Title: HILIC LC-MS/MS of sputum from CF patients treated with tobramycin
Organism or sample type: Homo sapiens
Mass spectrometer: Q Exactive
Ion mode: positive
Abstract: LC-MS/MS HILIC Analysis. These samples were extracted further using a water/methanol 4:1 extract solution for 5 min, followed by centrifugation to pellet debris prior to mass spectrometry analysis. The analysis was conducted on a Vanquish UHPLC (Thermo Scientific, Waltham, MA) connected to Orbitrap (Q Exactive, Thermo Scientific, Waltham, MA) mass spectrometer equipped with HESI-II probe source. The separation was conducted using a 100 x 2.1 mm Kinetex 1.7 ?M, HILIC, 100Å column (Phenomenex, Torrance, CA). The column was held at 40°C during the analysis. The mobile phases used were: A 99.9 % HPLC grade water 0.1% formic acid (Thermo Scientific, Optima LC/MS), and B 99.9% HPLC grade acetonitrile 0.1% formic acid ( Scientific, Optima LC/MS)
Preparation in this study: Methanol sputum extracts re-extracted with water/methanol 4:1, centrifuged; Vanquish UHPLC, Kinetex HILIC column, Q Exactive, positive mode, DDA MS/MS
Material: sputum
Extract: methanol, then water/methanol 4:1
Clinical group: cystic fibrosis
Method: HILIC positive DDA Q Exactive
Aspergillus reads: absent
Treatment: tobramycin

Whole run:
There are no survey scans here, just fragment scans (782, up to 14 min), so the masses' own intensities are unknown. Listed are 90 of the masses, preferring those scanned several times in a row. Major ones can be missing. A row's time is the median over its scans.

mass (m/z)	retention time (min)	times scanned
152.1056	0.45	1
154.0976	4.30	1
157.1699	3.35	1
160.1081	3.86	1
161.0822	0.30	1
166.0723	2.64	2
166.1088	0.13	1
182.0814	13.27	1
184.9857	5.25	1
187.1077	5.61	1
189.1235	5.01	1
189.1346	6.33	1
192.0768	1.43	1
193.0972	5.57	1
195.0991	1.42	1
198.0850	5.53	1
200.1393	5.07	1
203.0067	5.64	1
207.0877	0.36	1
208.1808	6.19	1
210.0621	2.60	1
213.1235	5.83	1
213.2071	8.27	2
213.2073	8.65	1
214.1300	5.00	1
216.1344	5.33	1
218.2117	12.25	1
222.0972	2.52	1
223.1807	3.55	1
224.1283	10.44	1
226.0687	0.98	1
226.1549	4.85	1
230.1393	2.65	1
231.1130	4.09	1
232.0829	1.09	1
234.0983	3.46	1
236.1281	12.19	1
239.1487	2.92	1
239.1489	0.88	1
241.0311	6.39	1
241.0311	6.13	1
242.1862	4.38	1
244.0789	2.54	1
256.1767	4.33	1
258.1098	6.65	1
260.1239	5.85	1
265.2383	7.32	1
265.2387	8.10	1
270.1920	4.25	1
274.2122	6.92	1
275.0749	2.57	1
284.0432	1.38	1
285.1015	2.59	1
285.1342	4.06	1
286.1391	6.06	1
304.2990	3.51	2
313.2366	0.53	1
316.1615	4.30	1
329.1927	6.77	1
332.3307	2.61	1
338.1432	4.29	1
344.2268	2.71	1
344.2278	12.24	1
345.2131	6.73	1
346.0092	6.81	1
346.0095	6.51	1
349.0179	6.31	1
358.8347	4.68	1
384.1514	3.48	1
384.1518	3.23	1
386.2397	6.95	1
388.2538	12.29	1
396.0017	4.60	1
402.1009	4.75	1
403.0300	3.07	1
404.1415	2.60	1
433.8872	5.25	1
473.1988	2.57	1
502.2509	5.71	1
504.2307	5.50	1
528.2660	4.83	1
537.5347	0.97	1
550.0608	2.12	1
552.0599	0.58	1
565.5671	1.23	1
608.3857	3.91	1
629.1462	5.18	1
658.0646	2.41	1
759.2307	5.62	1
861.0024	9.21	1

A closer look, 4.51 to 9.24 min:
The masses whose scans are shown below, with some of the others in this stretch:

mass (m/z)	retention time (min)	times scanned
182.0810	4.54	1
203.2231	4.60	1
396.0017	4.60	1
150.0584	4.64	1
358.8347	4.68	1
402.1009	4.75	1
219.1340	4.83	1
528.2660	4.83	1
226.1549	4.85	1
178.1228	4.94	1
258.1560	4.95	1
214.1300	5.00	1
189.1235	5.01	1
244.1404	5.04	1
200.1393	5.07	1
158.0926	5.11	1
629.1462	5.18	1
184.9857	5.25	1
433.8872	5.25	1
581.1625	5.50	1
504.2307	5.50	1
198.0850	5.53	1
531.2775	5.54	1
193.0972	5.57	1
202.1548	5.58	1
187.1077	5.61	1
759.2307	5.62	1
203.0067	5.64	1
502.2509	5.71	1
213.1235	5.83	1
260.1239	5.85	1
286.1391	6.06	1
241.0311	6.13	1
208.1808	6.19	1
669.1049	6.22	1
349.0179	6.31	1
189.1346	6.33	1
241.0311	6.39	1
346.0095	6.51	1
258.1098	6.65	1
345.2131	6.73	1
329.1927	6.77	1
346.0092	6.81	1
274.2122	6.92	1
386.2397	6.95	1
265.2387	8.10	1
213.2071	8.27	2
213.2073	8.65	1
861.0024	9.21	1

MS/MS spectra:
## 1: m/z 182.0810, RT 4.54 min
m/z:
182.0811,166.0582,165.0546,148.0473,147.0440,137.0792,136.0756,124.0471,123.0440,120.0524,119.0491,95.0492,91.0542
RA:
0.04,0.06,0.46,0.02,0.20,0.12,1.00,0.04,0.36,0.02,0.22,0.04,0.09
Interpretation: Neutral formula C9H11NO3 ([M+H]+); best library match Tyrosine, SMILES NC(Cc1ccc(O)cc1)C(=O)O. Belongs to Organic acids and derivatives / Carboxylic acids and derivatives.
Peak formulas, by exact mass:
- 91.0542 = C7H7+
- 95.0492 = C6H7O+
- 119.0491 = C8H7O+
- 123.0440 = C7H7O2+
- 136.0756 = C8H10NO+
- 147.0440 = C9H7O2+
- 165.0546 = C9H9O3+
- 182.0811 = C9H12NO3+ precursor

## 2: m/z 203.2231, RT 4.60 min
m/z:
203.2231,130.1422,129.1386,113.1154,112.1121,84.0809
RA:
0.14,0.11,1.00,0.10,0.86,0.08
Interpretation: Spermine, NCCCNCCCCNCCCN or a close isomer (C10H26N4, [M+H]+). (p = 0.93). Likely class: Organonitrogen compounds.
Peak formulas, by exact mass:
- 84.0809 = C5H10N+
- 129.1386 = C7H17N2+
- 203.2231 = C10H27N4+ precursor
Ranked candidates for C10H26N4 [M+H]+:
- Spermine, NCCCNCCCCNCCCN (0.47)
- not listed (0.53)

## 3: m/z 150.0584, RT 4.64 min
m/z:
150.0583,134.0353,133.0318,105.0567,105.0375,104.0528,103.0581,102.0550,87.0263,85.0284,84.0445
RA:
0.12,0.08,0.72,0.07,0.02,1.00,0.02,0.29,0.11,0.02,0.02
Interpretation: Best structure, with high confidence: Methionine, CSCCC(N)C(=O)O (C5H11NO2S, [M+H]+). (p = 0.91). Likely class: Carboxylic acids and derivatives.
Peak formulas, by exact mass:
- 87.0263 = C4H7S+
- 102.0550 = C4H8NO2+
- 104.0528 = C4H10NS+
- 133.0318 = C5H9O2S+
- 150.0583 = C5H12NO2S+ precursor
Ranked candidates for C5H11NO2S [M+H]+:
- Methionine, CSCCC(N)C(=O)O (0.91)
- not listed (0.09)

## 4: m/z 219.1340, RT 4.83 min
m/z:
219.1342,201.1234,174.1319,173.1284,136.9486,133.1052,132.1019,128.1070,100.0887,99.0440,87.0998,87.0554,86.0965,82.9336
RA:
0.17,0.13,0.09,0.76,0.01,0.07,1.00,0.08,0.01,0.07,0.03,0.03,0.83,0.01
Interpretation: Formula C9H18N2O4, ion [M+H]+. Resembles Serylleucine (CC(C)CC(NC(=O)C(N)CO)C(=O)O) but not peak for peak; possibly an isomer. Compound class: Carboxylic acids and derivatives.
Peak formulas, by exact mass:
- 86.0965 = C5H12N+
- 87.0554 = C3H7N2O+
- 132.1019 = C6H14NO2+
- 173.1284 = C8H17N2O2+
- 201.1234 = C9H17N2O3+
- 219.1342 = C9H19N2O4+ precursor

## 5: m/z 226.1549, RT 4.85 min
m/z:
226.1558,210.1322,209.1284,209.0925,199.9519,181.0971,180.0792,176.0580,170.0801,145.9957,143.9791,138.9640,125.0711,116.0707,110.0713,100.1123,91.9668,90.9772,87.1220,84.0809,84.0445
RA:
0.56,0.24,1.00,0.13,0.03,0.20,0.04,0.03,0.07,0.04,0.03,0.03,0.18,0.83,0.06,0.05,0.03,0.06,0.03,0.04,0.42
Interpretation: Composition C11H20N3O2+; not identified further. (p = 0.95).
Peak formulas, by exact mass:
- 84.0445 = C4H6NO+
- 84.0809 = C5H10N+
- 100.1123 = C6H14N+
- 110.0713 = C5H8N3+
- 116.0707 = C5H10NO2+
- 125.0711 = C6H9N2O+
- 181.0971 = C9H13N2O2+
- 209.1284 = C11H17N2O2+
- 226.1558 = C11H20N3O2+ precursor

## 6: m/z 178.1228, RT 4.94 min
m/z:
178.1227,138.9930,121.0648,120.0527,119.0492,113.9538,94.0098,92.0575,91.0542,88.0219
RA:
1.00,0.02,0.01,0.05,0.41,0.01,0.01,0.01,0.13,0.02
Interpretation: Composition C11H16NO+; not identified further. May be an in-source fragment. (p = 1.00).
Peak formulas, by exact mass:
- 91.0542 = C7H7+
- 119.0492 = C8H7O+
- 178.1227 = C11H16NO+ precursor

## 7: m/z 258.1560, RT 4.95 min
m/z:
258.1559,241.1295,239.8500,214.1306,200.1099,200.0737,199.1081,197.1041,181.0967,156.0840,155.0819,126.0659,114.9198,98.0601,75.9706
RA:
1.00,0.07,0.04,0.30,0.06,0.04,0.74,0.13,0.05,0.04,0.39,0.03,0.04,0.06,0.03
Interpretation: C10H20N5O3+; most likely C10H19N5O3 as [M+H]+. No structure assigned. (p = 0.98).
Peak formulas, by exact mass:
- 98.0601 = C5H8NO+
- 126.0659 = C5H8N3O+
- 155.0819 = C7H11N2O2+
- 181.0967 = C9H13N2O2+
- 197.1041 = C8H13N4O2+
- 199.1081 = C9H15N2O3+
- 214.1306 = C8H16N5O2+
- 241.1295 = C10H17N4O3+
- 258.1559 = C10H20N5O3+ precursor
Ranked candidates for C10H19N5O3 [M+H]+:
- CC(O)C1NC(=O)C(CCCNC(=N)N)NC1=O (in silico) (0.13)
- not listed (0.87)

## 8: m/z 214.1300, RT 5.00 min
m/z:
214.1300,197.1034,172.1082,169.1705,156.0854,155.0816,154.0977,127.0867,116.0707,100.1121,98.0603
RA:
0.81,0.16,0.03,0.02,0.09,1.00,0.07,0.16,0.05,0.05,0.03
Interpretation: Composition C8H16N5O2+; not identified further. (p = 1.00). Likely class: Carboxylic acids and derivatives.
Peak formulas, by exact mass:
- 100.1121 = C6H14N+
- 116.0707 = C5H10NO2+
- 127.0867 = C6H11N2O+
- 154.0977 = C7H12N3O+
- 155.0816 = C7H11N2O2+
- 197.1034 = C8H13N4O2+
- 214.1300 = C8H16N5O2+ precursor

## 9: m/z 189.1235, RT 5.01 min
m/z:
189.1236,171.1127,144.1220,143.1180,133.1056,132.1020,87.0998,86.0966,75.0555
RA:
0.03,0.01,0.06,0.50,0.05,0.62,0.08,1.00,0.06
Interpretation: C8H17N2O3+; most likely C8H16N2O3 as [M+H]+. No structure assigned. (p = 0.97). Likely class: Carboxylic acids and derivatives.
Peak formulas, by exact mass:
- 75.0555 = C2H7N2O+
- 86.0966 = C5H12N+
- 132.1020 = C6H14NO2+
- 143.1180 = C7H15N2O+
- 189.1236 = C8H17N2O3+ precursor
Ranked candidates for C8H16N2O3 [M+H]+:
- Gly-Ile, CCC(C)C(NC(=O)CN)C(=O)O (0.15)
- Gly-Leu, CC(C)CC(NC(=O)CN)C(=O)O (0.12)
- not listed (0.73)

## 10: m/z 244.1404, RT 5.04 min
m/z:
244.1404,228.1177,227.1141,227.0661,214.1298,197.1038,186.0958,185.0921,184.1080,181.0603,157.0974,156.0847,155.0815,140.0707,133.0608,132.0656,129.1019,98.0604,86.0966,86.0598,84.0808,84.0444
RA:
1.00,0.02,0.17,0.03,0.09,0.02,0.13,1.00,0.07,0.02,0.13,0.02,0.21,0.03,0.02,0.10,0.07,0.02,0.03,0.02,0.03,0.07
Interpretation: Composition C9H18N5O3+; not identified further. (p = 0.96). Likely class: Carboxylic acids and derivatives.
Peak formulas, by exact mass:
- 84.0444 = C4H6NO+
- 129.1019 = C6H13N2O+
- 132.0656 = C5H10NO3+
- 155.0815 = C7H11N2O2+
- 157.0974 = C7H13N2O2+
- 184.1080 = C8H14N3O2+
- 185.0921 = C8H13N2O3+
- 214.1298 = C8H16N5O2+
- 227.1141 = C9H15N4O3+
- 244.1404 = C9H18N5O3+ precursor
Ranked candidates for C9H17N5O3 [M+H]+:
- N=C(N)NCCCC1NC(=O)C(CO)NC1=O (in silico) (0.14)
- not listed (0.86)

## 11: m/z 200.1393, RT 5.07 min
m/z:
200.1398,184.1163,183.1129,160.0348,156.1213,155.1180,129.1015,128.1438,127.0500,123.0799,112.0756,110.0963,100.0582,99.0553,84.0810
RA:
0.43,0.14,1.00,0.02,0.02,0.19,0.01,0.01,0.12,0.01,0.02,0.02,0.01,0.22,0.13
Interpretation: Composition C9H18N3O2+; not identified further. (p = 1.00).
Peak formulas, by exact mass:
- 84.0810 = C5H10N+
- 99.0553 = C4H7N2O+
- 127.0500 = C5H7N2O2+
- 155.1180 = C8H15N2O+
- 183.1129 = C9H15N2O2+
- 200.1398 = C9H18N3O2+ precursor
Ranked candidates for C9H17N3O2 [M+H]+:
- 3-(4-aminobutyl)-6-methylpiperazine-2,5-dione, CC1NC(=O)C(CCCCN)NC1=O (0.42)
- not listed (0.58)

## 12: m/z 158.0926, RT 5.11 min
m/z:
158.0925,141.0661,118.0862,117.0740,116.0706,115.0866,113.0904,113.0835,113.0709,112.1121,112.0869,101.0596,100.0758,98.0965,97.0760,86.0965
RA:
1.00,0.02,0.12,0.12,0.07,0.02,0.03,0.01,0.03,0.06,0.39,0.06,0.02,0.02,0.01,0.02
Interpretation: C6H12N3O2+; most likely C6H11N3O2 as [M+H]+. No structure assigned. (p = 0.91). Likely class: Carboxylic acids and derivatives.
Peak formulas, by exact mass:
- 86.0965 = C5H12N+
- 100.0758 = C5H10NO+
- 101.0596 = C5H9O2+
- 112.0869 = C5H10N3+
- 113.0709 = C5H9N2O+
- 115.0866 = C5H11N2O+
- 116.0706 = C5H10NO2+
- 118.0862 = C5H12NO2+
- 141.0661 = C6H9N2O2+
- 158.0925 = C6H12N3O2+ precursor
Ranked candidates for C6H11N3O2 [M+H]+:
- NC1=NCCCC(C(=O)O)N1 (0.06)
- 2-amino-5-(cyanoamino)pentanoic acid, N#CNCCCC(N)C(=O)O (0.04)
- not listed (0.90)

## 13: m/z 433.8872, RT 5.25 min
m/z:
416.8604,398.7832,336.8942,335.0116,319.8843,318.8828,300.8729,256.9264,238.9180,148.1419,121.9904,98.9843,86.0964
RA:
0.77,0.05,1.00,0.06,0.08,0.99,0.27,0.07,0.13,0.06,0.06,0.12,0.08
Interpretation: Reads as inorganic or metal-containing ion. (p = 0.80)

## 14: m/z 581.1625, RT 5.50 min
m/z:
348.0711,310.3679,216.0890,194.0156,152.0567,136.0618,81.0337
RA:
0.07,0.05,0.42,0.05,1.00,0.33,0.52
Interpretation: C20H26N10O9P+; most likely C20H25N10O9P as [M+H]+. No structure assigned. (p = 0.82). Likely class: Purine nucleotides.
Peak formulas, by exact mass:
- 81.0337 = C5H5O+
- 136.0618 = C5H6N5+
- 152.0567 = C5H6N5O+
Ranked candidates for C20H25N10O9P [M+H]+:
- Nc1nc2c(ncn2C2CC(O)C(COP(=O)(O)OC3CC(n4cnc5c(N)ncnc54)OC3CO)O2)c(=O)[nH]1 (0.25)
- Nc1nc2c(ncn2C2CC(O)C(COP(=O)(O)OCC3OC(n4cnc5c(N)ncnc54)CC3O)O2)c(=O)[nH]1 (0.20)
- Nc1nc2c(ncn2C2CC(OP(=O)(O)OCC3OC(n4cnc5c(N)ncnc54)CC3O)C(CO)O2)c(=O)[nH]1 (0.06)
- Nc1nc2c(ncn2C2OC(CO)CC2OP(=O)(O)OCC2OC(n3cnc4c(N)ncnc43)CC2O)c(=O)[nH]1 (0.04)
- not listed (0.45)

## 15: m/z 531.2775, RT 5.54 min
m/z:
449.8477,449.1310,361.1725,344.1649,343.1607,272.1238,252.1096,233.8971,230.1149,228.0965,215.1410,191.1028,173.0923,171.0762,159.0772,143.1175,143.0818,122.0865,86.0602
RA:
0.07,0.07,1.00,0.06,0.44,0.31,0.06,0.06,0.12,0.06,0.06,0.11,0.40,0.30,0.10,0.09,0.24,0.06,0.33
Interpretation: C22H39N6O9+; most likely C22H38N6O9 as [M+H]+. No structure assigned. (p = 0.87).
Peak formulas, by exact mass:
- 86.0602 = C4H8NO+
- 143.0818 = C6H11N2O2+
- 143.1175 = C7H15N2O+
- 159.0772 = C6H11N2O3+
- 171.0762 = C7H11N2O3+
- 173.0923 = C7H13N2O3+
- 191.1028 = C7H15N2O4+
- 252.1096 = C10H14N5O3+
- 272.1238 = C11H18N3O5+
- 343.1607 = C14H23N4O6+
- 361.1725 = C14H25N4O7+

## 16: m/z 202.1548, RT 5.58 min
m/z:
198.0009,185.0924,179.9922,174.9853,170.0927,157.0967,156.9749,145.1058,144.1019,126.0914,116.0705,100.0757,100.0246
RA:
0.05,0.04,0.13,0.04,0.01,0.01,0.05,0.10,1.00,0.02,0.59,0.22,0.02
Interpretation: Ion formula probably C9H20N3O2+. (p = 0.79).
Peak formulas, by exact mass:
- 100.0757 = C5H10NO+
- 116.0705 = C5H10NO2+
- 144.1019 = C7H14NO2+

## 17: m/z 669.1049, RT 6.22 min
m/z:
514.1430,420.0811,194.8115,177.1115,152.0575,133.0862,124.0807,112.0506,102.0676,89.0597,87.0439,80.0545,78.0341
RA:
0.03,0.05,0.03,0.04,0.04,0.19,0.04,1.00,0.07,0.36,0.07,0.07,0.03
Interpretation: C19H27N8O15P2+; most likely C19H26N8O15P2 as [M+H]+. No structure assigned. A better scan would help confirm this. (p = 0.80).
Peak formulas, by exact mass:
- 87.0439 = C4H7O2+
- 89.0597 = C4H9O2+
- 112.0506 = C4H6N3O+
- 133.0862 = C6H13O3+
Ranked candidates for C19H26N8O15P2 [M+H]+:
- Nc1ccn(C2OC(COP(=O)(O)O)C(OP(=O)(O)OCC3OC(n4cnc5c(=O)[nH]c(N)nc54)C(O)C3O)C2O)c(=O)n1 (0.16)
- Nc1ccn(C2OC(CO)C(OP(=O)(O)OCC3OC(n4cnc5c(=O)[nH]c(N)nc54)C(O)C3OP(=O)(O)O)C2O)c(=O)n1 (0.04)
- not listed (0.80)

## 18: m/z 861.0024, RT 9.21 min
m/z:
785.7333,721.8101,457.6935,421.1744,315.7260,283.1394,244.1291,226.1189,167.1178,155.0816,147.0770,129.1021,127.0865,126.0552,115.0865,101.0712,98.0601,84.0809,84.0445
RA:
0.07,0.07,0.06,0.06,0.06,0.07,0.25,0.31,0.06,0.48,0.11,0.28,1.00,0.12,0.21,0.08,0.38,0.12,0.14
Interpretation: By mass alone: 167.1178 C9H15N2O+, 155.0816 C7H11N2O2+, 147.0770 C5H11N2O3+, 129.1021 C6H13N2O+, 127.0865 C6H11N2O+, 126.0552 C6H8NO2+, 115.0865 C5H11N2O+, 101.0712 C4H9N2O+, 98.0601 C5H8NO+, 84.0809 C5H10N+, 84.0445 C4H6NO+.

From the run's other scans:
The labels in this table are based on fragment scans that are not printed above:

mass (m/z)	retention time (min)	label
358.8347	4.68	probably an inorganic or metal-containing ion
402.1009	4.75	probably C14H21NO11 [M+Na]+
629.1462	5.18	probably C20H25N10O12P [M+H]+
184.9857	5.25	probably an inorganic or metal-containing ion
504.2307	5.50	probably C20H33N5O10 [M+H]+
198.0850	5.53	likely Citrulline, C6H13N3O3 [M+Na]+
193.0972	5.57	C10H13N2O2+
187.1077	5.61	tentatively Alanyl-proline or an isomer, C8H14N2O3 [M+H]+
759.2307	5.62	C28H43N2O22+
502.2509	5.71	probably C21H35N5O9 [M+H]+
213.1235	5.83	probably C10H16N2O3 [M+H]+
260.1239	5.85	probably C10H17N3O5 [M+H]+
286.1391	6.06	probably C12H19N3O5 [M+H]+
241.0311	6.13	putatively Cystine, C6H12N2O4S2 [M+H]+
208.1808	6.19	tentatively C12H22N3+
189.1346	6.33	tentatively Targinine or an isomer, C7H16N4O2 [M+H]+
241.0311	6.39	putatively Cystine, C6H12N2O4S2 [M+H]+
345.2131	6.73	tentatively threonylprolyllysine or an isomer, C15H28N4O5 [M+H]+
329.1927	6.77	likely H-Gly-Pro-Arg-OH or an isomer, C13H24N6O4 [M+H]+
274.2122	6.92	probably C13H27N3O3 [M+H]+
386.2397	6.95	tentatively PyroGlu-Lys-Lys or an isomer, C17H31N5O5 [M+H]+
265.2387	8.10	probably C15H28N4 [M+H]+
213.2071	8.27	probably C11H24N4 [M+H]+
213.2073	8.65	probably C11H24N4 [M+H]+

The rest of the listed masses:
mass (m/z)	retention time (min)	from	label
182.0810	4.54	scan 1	putatively Tyrosine, C9H11NO3 [M+H]+
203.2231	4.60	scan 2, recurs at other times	Spermine or an isomer, C10H26N4 [M+H]+ (perhaps background, or a peak's tail)
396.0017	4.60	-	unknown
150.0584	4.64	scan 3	Methionine, C5H11NO2S [M+H]+
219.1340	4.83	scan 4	tentatively Serylleucine or an isomer, C9H18N2O4 [M+H]+
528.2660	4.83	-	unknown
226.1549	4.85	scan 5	C11H20N3O2+
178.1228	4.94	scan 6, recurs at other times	C11H16NO+ (perhaps background, or a peak's tail)
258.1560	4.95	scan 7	probably C10H19N5O3 [M+H]+
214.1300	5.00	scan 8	C8H16N5O2+
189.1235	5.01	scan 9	probably C8H16N2O3 [M+H]+
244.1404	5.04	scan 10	C9H18N5O3+
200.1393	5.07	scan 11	C9H18N3O2+
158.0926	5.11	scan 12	probably C6H11N3O2 [M+H]+
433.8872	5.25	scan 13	probably an inorganic or metal-containing ion
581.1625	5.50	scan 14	probably C20H25N10O9P [M+H]+
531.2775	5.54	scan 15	probably C22H38N6O9 [M+H]+
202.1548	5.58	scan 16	tentatively C9H20N3O2+
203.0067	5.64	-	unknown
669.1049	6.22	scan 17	probably C19H26N8O15P2 [M+H]+
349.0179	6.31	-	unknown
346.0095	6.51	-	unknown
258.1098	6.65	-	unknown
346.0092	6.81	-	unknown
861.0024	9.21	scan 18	unknown